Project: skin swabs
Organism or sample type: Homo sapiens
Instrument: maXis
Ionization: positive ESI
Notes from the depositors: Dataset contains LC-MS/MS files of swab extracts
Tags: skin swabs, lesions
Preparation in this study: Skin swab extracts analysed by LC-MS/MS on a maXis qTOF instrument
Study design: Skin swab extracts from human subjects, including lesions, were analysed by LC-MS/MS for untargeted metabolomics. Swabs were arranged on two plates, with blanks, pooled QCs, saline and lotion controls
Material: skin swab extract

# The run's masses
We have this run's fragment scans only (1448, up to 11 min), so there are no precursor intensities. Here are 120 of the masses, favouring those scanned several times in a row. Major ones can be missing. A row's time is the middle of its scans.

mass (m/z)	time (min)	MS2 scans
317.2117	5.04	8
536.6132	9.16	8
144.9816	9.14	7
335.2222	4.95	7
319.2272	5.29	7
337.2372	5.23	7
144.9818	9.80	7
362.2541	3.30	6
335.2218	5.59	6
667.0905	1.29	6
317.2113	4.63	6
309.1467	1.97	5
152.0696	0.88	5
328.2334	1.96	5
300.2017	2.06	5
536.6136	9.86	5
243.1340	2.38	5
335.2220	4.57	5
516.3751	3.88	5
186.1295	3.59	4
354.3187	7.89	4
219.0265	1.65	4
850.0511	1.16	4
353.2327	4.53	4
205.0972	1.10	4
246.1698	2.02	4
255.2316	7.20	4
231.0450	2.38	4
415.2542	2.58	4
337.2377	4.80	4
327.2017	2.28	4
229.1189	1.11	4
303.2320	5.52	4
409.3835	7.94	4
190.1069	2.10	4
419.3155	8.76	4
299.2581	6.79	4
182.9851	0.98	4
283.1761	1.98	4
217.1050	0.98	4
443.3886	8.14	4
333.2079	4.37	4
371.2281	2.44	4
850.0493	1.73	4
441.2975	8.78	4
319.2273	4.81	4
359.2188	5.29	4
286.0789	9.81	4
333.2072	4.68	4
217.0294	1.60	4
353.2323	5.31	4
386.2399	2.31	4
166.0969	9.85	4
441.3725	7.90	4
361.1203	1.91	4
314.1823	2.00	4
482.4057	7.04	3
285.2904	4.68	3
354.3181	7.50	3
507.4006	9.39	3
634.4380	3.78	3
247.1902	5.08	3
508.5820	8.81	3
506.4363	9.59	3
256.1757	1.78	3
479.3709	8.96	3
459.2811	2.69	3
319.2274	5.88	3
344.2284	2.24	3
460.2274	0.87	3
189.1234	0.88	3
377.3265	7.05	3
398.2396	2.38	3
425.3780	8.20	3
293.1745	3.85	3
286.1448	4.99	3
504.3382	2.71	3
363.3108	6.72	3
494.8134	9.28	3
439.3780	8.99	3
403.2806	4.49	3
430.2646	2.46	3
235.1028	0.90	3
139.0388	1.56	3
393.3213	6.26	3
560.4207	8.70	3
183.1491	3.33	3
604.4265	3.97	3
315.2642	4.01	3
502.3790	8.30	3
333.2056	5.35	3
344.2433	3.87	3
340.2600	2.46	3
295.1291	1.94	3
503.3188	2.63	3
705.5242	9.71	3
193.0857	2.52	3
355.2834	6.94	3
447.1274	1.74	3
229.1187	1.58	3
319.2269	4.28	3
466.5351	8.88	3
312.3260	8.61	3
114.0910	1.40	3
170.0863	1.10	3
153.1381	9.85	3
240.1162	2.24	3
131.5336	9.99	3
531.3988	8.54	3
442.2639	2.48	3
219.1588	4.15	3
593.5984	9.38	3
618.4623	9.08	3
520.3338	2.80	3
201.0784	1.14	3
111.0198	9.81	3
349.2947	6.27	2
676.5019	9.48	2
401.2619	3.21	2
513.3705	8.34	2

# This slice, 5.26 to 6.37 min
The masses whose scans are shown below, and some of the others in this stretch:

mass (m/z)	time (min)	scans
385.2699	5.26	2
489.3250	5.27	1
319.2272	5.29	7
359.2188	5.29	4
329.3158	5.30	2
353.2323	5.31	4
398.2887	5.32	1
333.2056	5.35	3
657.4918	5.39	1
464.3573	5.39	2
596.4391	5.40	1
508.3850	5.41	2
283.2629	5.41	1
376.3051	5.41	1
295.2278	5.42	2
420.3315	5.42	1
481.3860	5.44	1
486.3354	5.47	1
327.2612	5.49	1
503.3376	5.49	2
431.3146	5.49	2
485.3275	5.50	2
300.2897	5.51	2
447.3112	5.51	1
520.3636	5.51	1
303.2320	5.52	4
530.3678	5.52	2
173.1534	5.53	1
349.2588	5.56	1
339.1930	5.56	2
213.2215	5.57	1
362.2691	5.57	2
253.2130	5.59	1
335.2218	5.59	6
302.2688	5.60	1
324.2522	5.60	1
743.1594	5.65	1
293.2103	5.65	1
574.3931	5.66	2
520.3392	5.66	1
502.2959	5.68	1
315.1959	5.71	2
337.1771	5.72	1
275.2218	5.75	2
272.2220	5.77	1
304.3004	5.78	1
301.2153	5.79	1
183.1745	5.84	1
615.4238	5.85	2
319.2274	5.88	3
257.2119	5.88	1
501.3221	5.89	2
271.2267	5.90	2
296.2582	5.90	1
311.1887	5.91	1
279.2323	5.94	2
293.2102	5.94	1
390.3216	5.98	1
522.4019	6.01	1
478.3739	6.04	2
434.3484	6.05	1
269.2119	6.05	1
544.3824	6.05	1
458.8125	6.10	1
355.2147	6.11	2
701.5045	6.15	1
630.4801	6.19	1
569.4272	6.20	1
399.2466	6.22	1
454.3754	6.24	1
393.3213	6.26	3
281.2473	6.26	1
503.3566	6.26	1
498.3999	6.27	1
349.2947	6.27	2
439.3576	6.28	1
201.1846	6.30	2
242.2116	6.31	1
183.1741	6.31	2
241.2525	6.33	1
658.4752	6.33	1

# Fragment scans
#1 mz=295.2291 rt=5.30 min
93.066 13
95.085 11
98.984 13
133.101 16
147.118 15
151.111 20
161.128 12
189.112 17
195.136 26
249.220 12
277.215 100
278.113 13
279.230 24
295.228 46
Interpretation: Fragments: 277.215 C18H29O2+, 195.136 C12H19O2+, 151.111 C10H15O+, 133.101 C10H13+. Tentative composition C18H31O3+. Estimated probability 0.87.

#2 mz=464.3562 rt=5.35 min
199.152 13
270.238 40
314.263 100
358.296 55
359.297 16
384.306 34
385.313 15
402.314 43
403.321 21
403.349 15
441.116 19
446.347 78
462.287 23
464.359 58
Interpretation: Neutral losses: H2O to 446.347. Composition C24H50NO7+; not identified further. This scan alone may not settle the call.

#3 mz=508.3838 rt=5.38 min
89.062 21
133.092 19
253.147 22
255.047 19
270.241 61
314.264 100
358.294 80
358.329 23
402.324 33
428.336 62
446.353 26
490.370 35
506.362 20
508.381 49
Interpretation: Neutral losses: H2O to 490.370.

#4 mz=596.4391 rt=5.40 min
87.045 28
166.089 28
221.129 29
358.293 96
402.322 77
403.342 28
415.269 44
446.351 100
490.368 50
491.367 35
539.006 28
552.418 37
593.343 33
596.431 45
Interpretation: C30H62NO10+; most likely C30H61NO10 as [M+H]+. No structure assigned. This scan alone may not settle the call. Estimated probability 0.76.
Candidates for C30H61NO10 [M+H]+, with the chance of each:
- CCCCCCCCCCCC(=O)N(CCOCCOCCOCCO)CCOCCOCCOCCOCCO (in silico): 0.12
- CCCCCCCCCCCC(=O)NCCOCCOCCOCCOCCOCCOCCOCCOCCO: 0.04
- something else: 0.84

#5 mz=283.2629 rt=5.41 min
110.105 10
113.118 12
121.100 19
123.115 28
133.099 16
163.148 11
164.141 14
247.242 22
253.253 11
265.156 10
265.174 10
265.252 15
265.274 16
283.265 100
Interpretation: Neutral losses: H2O to 265.252, CH2O to 253.253, 2 H2O to 247.242. Assigned product ions: 247.242 C18H31+, 123.115 C9H15+, 121.100 C9H13+. Tentative composition C18H35O2+.

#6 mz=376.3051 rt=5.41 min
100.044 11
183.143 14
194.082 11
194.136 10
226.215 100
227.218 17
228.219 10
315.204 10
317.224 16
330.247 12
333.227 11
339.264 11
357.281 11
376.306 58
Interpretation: Peaks explained: 226.215 C14H28NO+, 194.136 C8H20NO4+. Tentative composition C20H42NO5+.

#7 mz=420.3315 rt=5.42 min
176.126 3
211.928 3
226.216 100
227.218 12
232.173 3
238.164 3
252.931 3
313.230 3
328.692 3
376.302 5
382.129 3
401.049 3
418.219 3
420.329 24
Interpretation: C22H46NO6+; most likely C22H45NO6 as [M+H]+. No structure assigned. This scan alone may not settle the call. Estimated probability 0.91.
Candidates for C22H45NO6 [M+H]+, with the chance of each:
- CCCCCCCCCCCC(=O)N(CCOCCO)CCOCCOCCO (in silico): 0.15
- something else: 0.85

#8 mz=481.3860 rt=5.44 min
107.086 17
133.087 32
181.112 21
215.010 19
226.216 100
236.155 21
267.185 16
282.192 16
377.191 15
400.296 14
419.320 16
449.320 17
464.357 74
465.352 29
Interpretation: Neutral losses: NH3 to 464.357. Tentative composition C24H53N2O7+. Another ion of the same compound would help confirm this. Estimated probability 0.84.

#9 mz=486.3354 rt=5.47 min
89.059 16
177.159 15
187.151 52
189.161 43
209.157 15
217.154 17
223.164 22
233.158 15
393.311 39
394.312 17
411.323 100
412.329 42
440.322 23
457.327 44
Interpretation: Tentative composition C24H49NNaO7+. Another ion of the same compound would help confirm this.

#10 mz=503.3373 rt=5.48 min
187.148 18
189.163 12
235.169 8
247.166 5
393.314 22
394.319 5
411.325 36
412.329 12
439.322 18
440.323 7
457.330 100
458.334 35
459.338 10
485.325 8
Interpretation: Neutral losses: CH2O2 to 457.330, CH2O2 + H2O to 439.322. Assigned ions: 457.330 C29H45O4+, 439.322 C29H43O3+, 411.325 C28H43O2+, 393.314 C28H41O+. C30H47O6+; most likely C30H46O6 as [M+H]+. No structure assigned. Estimated probability 0.87.
Candidates for C30H46O6 [M+H]+, with the chance of each:
- CC1(C)CCC2(C(=O)O)CCC3(C)C(=CCC4C(C)(CC(=O)O)C(C(C)(C)C(=O)O)CCC43C)C2C1: 0.15
- Medicagenic acid, CC1(C)CCC2(C(=O)O)CCC3(C)C(=CCC4C5(C)CC(O)C(O)C(C)(C(=O)O)C5CCC43C)C2C1: 0.08
- C=C(C)C1CCC2(C(=O)O)CCC3(C)C(CCC4C(C)(CC(=O)O)C(C(C)(C)C(=O)O)CCC43C)C12: 0.04
- something else: 0.73

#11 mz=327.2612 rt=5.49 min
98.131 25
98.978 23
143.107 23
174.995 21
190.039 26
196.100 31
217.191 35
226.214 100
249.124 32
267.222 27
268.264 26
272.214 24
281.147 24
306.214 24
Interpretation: Tentative composition C18H35N2O3+. This scan alone may not settle the call.

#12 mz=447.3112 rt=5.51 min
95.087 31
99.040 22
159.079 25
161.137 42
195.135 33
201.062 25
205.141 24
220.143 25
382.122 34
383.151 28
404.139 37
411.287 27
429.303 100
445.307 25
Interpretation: Neutral losses: H2O to 429.303, 2 H2O to 411.287. Tentative composition C27H43O5+. Some main peaks are unassigned, so the spectrum may be mixed.

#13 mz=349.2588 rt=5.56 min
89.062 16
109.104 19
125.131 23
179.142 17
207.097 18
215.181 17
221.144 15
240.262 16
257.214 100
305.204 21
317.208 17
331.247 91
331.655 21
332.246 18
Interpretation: Neutral losses: H2O to 331.247. Assigned product ions: 331.247 C18H35O5+, 125.131 C9H17+. Tentative composition C18H37O6+. Some main peaks are unassigned, so the spectrum may be mixed.

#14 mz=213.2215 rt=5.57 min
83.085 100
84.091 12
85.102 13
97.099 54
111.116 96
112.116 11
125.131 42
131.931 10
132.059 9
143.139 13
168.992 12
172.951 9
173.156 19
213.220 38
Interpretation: Low-mass fragments fit 125.131 C9H17+, 111.116 C8H15+, 85.102 C6H13+, 83.085 C6H11+.

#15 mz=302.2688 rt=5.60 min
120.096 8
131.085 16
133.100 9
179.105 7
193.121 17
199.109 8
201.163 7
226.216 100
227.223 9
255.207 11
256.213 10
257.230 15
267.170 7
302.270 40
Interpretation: Assigned ions: 226.216 C14H28NO+, 131.085 C10H11+. Tentative composition C17H36NO3+. Estimated probability 0.58.

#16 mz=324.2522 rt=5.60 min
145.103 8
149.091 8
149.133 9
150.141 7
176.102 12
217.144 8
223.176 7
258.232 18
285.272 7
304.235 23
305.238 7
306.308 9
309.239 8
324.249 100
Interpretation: Composition C17H35NNaO3+; not identified further. Another ion of the same compound would help confirm this.

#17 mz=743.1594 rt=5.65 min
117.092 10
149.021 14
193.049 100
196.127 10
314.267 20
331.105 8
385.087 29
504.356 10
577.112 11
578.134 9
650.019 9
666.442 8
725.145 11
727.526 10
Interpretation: Neutral losses: H2O to 725.145. Fragment formulas: 725.145 C38H29O15+, 331.105 C14H19O9+, 193.049 C10H9O4+, 117.092 C6H13O2+. Tentative composition C38H31O16+. Estimated probability 0.58.
Candidates for C38H30O16 [M+H]+, with the chance of each:
- O=C(O)c1ccc(C(=O)OCCOC(=O)c2ccc(C(=O)OCCOC(=O)c3ccc(C(=O)OCCOC(=O)c4ccc(C(=O)O)cc4)cc3)cc2)cc1: 0.29
- something else: 0.71

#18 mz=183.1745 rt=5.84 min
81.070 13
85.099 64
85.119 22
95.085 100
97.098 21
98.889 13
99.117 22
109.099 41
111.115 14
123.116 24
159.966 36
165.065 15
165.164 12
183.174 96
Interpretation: Neutral losses: H2O to 165.164. Composition C12H23O+; not identified further. This scan alone may not settle the call.

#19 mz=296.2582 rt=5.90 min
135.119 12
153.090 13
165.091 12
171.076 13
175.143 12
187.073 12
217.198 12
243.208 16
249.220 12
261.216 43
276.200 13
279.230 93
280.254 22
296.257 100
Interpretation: Neutral losses: NH3 to 279.230. Peaks explained: 279.230 C18H31O2+, 243.208 C18H27+, 153.090 C9H13O2+. Composition C18H34NO2+; not identified further.

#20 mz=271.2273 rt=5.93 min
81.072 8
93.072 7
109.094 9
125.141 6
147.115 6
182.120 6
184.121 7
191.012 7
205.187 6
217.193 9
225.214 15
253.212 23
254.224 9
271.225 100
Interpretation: Neutral losses: 3 H2O to 217.193. Tentative composition C16H31O3+. This scan alone may not settle the call.

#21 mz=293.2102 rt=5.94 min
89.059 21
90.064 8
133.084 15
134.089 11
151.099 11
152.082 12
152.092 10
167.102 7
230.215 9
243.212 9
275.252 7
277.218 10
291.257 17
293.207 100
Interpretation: Tentative composition C16H30NaO3+. Another ion of the same compound would help confirm this.

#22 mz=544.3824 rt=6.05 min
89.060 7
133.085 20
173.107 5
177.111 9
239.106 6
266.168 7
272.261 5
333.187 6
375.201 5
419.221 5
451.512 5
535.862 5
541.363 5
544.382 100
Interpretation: Low-mass fragments fit 89.060 C4H9O2+.

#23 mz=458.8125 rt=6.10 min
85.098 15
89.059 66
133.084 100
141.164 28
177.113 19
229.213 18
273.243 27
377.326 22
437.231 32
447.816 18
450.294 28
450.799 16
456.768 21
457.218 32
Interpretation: Low-mass fragments fit 141.164 C10H21+, 89.059 C4H9O2+.

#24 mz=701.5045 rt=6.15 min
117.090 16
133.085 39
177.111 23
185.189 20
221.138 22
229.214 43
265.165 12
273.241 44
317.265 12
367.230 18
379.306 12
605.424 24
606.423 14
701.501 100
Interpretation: Tentative composition C35H73O13+. The call may need more than this one scan. Estimated probability 0.61.
Candidates for C35H72O13 [M+H]+, with the chance of each:
- CC(O)COC(C)COC(C)COC(C)COC(C)COC(C)COC(C)COC(C)COC(C)COC(C)COC(C)COCCO (in silico): 0.07
- CC(CO)OCC(C)OCC(C)OCC(C)OCC(C)OCC(C)OCC(C)OCC(C)OCC(C)OCC(C)OCC(C)OCCO (in silico): 0.04
- something else: 0.89

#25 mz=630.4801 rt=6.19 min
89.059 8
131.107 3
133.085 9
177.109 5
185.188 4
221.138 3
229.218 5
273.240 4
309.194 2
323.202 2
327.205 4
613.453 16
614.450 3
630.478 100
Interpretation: Neutral losses: NH3 to 613.453. Low-mass fragments fit 89.059 C4H9O2+.

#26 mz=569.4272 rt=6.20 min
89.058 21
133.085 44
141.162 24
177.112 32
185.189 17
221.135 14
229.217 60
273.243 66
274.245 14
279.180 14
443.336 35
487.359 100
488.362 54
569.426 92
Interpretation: Low-mass fragments fit 141.162 C10H21+, 89.058 C4H9O2+.

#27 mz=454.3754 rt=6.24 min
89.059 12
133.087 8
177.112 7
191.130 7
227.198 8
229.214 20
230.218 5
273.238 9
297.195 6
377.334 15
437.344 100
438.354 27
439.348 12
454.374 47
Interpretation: Low-mass fragments fit 89.059 C4H9O2+.

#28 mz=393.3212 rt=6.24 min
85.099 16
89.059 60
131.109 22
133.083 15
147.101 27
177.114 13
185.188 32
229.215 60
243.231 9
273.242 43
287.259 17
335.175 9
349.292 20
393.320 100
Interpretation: Ranked ion formulas (unconfirmed): C21H45O6+ 0.78. Top candidate: [M+H]+ of C21H44O6. Under C21H45O6+: assigned ions: 273.242 C16H33O3+, 229.215 C14H29O2+, 185.188 C12H25O+.

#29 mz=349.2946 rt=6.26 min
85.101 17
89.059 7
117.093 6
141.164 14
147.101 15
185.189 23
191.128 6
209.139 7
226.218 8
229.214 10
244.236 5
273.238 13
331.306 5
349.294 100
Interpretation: Ranked ion formulas (unconfirmed): C19H41O5+ 0.79. Top candidate: [M+H]+ of C19H40O5. Under C19H41O5+: peaks explained: 185.189 C12H25O+, 85.101 C6H13+.

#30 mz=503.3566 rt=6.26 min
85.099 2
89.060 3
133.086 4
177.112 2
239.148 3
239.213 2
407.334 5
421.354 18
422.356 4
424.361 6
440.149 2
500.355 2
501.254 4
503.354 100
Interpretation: Low-mass fragments fit 89.060 C4H9O2+.

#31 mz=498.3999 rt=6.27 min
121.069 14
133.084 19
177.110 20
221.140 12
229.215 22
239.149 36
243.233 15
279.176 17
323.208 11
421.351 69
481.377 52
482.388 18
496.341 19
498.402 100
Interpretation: Neutral losses: NH3 to 481.377. Tentative composition C25H56NO8+. The call may need more than this one scan. Estimated probability 0.60.
Candidates for C25H52O8 [M+NH4]+, with the chance of each:
- CCCCCCCCCCCOCCOCCOCCOCCOCCOCCOCCO: 0.32
- something else: 0.68

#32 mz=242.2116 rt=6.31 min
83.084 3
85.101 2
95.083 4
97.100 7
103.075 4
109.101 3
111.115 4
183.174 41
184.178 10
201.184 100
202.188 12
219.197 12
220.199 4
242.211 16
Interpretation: Peaks explained: 201.184 C12H25O2+, 183.174 C12H23O+, 97.100 C7H13+. Tentative composition C14H28NO2+. Estimated probability 0.87.

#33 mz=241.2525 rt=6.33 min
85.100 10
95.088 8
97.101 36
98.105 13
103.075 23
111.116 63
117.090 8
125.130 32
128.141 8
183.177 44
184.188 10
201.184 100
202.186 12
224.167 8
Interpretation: Composition C16H33O+; not identified further. This scan alone may not settle the call. Some main peaks are unassigned, so the spectrum may be mixed.

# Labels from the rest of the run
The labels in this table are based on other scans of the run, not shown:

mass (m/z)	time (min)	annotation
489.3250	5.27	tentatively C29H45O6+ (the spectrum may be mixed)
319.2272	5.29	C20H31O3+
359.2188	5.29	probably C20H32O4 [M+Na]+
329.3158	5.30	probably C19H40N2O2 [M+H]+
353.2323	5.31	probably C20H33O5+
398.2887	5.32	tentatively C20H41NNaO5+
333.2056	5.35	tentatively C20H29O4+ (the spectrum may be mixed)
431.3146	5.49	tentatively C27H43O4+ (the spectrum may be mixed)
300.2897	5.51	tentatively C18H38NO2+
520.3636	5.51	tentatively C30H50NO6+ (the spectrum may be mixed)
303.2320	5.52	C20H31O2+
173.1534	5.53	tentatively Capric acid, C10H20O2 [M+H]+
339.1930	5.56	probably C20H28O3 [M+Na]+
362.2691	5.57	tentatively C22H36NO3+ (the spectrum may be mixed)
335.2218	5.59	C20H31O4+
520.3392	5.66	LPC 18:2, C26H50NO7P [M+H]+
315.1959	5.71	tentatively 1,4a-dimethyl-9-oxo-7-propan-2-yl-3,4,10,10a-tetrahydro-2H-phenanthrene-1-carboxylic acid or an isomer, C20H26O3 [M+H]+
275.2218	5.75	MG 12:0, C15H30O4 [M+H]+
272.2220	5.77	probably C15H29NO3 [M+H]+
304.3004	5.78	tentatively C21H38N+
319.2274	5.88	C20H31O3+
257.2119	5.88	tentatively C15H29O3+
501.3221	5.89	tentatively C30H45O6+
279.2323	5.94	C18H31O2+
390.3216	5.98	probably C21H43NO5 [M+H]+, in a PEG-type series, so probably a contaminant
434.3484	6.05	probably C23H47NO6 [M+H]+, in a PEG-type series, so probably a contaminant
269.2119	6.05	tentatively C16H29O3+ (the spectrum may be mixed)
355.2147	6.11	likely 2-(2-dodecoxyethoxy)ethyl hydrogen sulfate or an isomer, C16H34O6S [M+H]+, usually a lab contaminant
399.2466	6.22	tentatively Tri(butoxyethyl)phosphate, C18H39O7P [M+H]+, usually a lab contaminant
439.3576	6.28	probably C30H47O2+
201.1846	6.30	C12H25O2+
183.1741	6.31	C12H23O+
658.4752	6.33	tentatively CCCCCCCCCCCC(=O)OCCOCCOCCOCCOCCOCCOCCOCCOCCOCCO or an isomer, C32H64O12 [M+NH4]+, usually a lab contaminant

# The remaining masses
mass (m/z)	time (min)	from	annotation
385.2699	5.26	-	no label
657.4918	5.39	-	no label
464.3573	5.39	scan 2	probably C24H50NO7+
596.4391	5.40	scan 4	probably C30H61NO10 [M+H]+
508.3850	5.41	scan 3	no label
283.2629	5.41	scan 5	tentatively C18H35O2+
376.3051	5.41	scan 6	tentatively C20H42NO5+
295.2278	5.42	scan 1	tentatively C18H31O3+
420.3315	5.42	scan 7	probably C22H45NO6 [M+H]+
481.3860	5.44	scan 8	tentatively C24H53N2O7+
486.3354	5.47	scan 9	tentatively C24H49NNaO7+
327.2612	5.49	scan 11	tentatively C18H35N2O3+
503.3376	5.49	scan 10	probably C30H46O6 [M+H]+
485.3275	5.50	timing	probably [M+H-H2O]+ of the molecule that gives 503.3376 (C30H46O6)
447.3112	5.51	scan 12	tentatively C27H43O5+ (the spectrum may be mixed)
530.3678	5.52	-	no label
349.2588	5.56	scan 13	tentatively C18H37O6+ (the spectrum may be mixed)
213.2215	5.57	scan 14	no label
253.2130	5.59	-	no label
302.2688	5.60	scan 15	tentatively C17H36NO3+
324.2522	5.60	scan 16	probably C17H35NNaO3+
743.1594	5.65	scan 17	tentatively C38H31O16+
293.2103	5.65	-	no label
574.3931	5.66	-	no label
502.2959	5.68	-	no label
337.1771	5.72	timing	probably [M+Na]+ of the molecule that gives 315.1959 (C20H26O3)
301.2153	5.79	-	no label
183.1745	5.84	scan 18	probably C12H23O+
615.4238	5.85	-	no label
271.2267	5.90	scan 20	tentatively C16H31O3+
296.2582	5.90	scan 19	probably C18H34NO2+
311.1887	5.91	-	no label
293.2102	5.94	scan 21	tentatively C16H30NaO3+
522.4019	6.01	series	probably a PEG-type polymer or detergent, in a series with steps of C2H4O
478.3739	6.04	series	probably a PEG-type polymer or detergent, in a series with steps of C2H4O
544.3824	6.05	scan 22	no label
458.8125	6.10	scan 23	no label
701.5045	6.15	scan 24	tentatively C35H73O13+
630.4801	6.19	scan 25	no label
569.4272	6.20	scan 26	no label
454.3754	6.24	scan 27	no label
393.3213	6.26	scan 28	no label
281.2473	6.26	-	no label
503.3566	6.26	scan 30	no label
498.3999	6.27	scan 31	tentatively C25H56NO8+
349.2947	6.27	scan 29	no label
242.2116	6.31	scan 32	tentatively C14H28NO2+
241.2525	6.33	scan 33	probably C16H33O+ (the spectrum may be mixed)

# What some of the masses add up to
- At 5.49 min, 2 masses probably come from one molecule, C30H46O6: 503.3376 [M+H]+ and 485.3275 [M+H-H2O]+.
- At 5.71 min, 2 masses probably come from one molecule, tentatively 1,4a-dimethyl-9-oxo-7-propan-2-yl-3,4,10,10a-tetrahydro-2H-phenanthrene-1-carboxylic acid or an isomer (C20H26O3): 315.1959 [M+H]+ and 337.1771 [M+Na]+.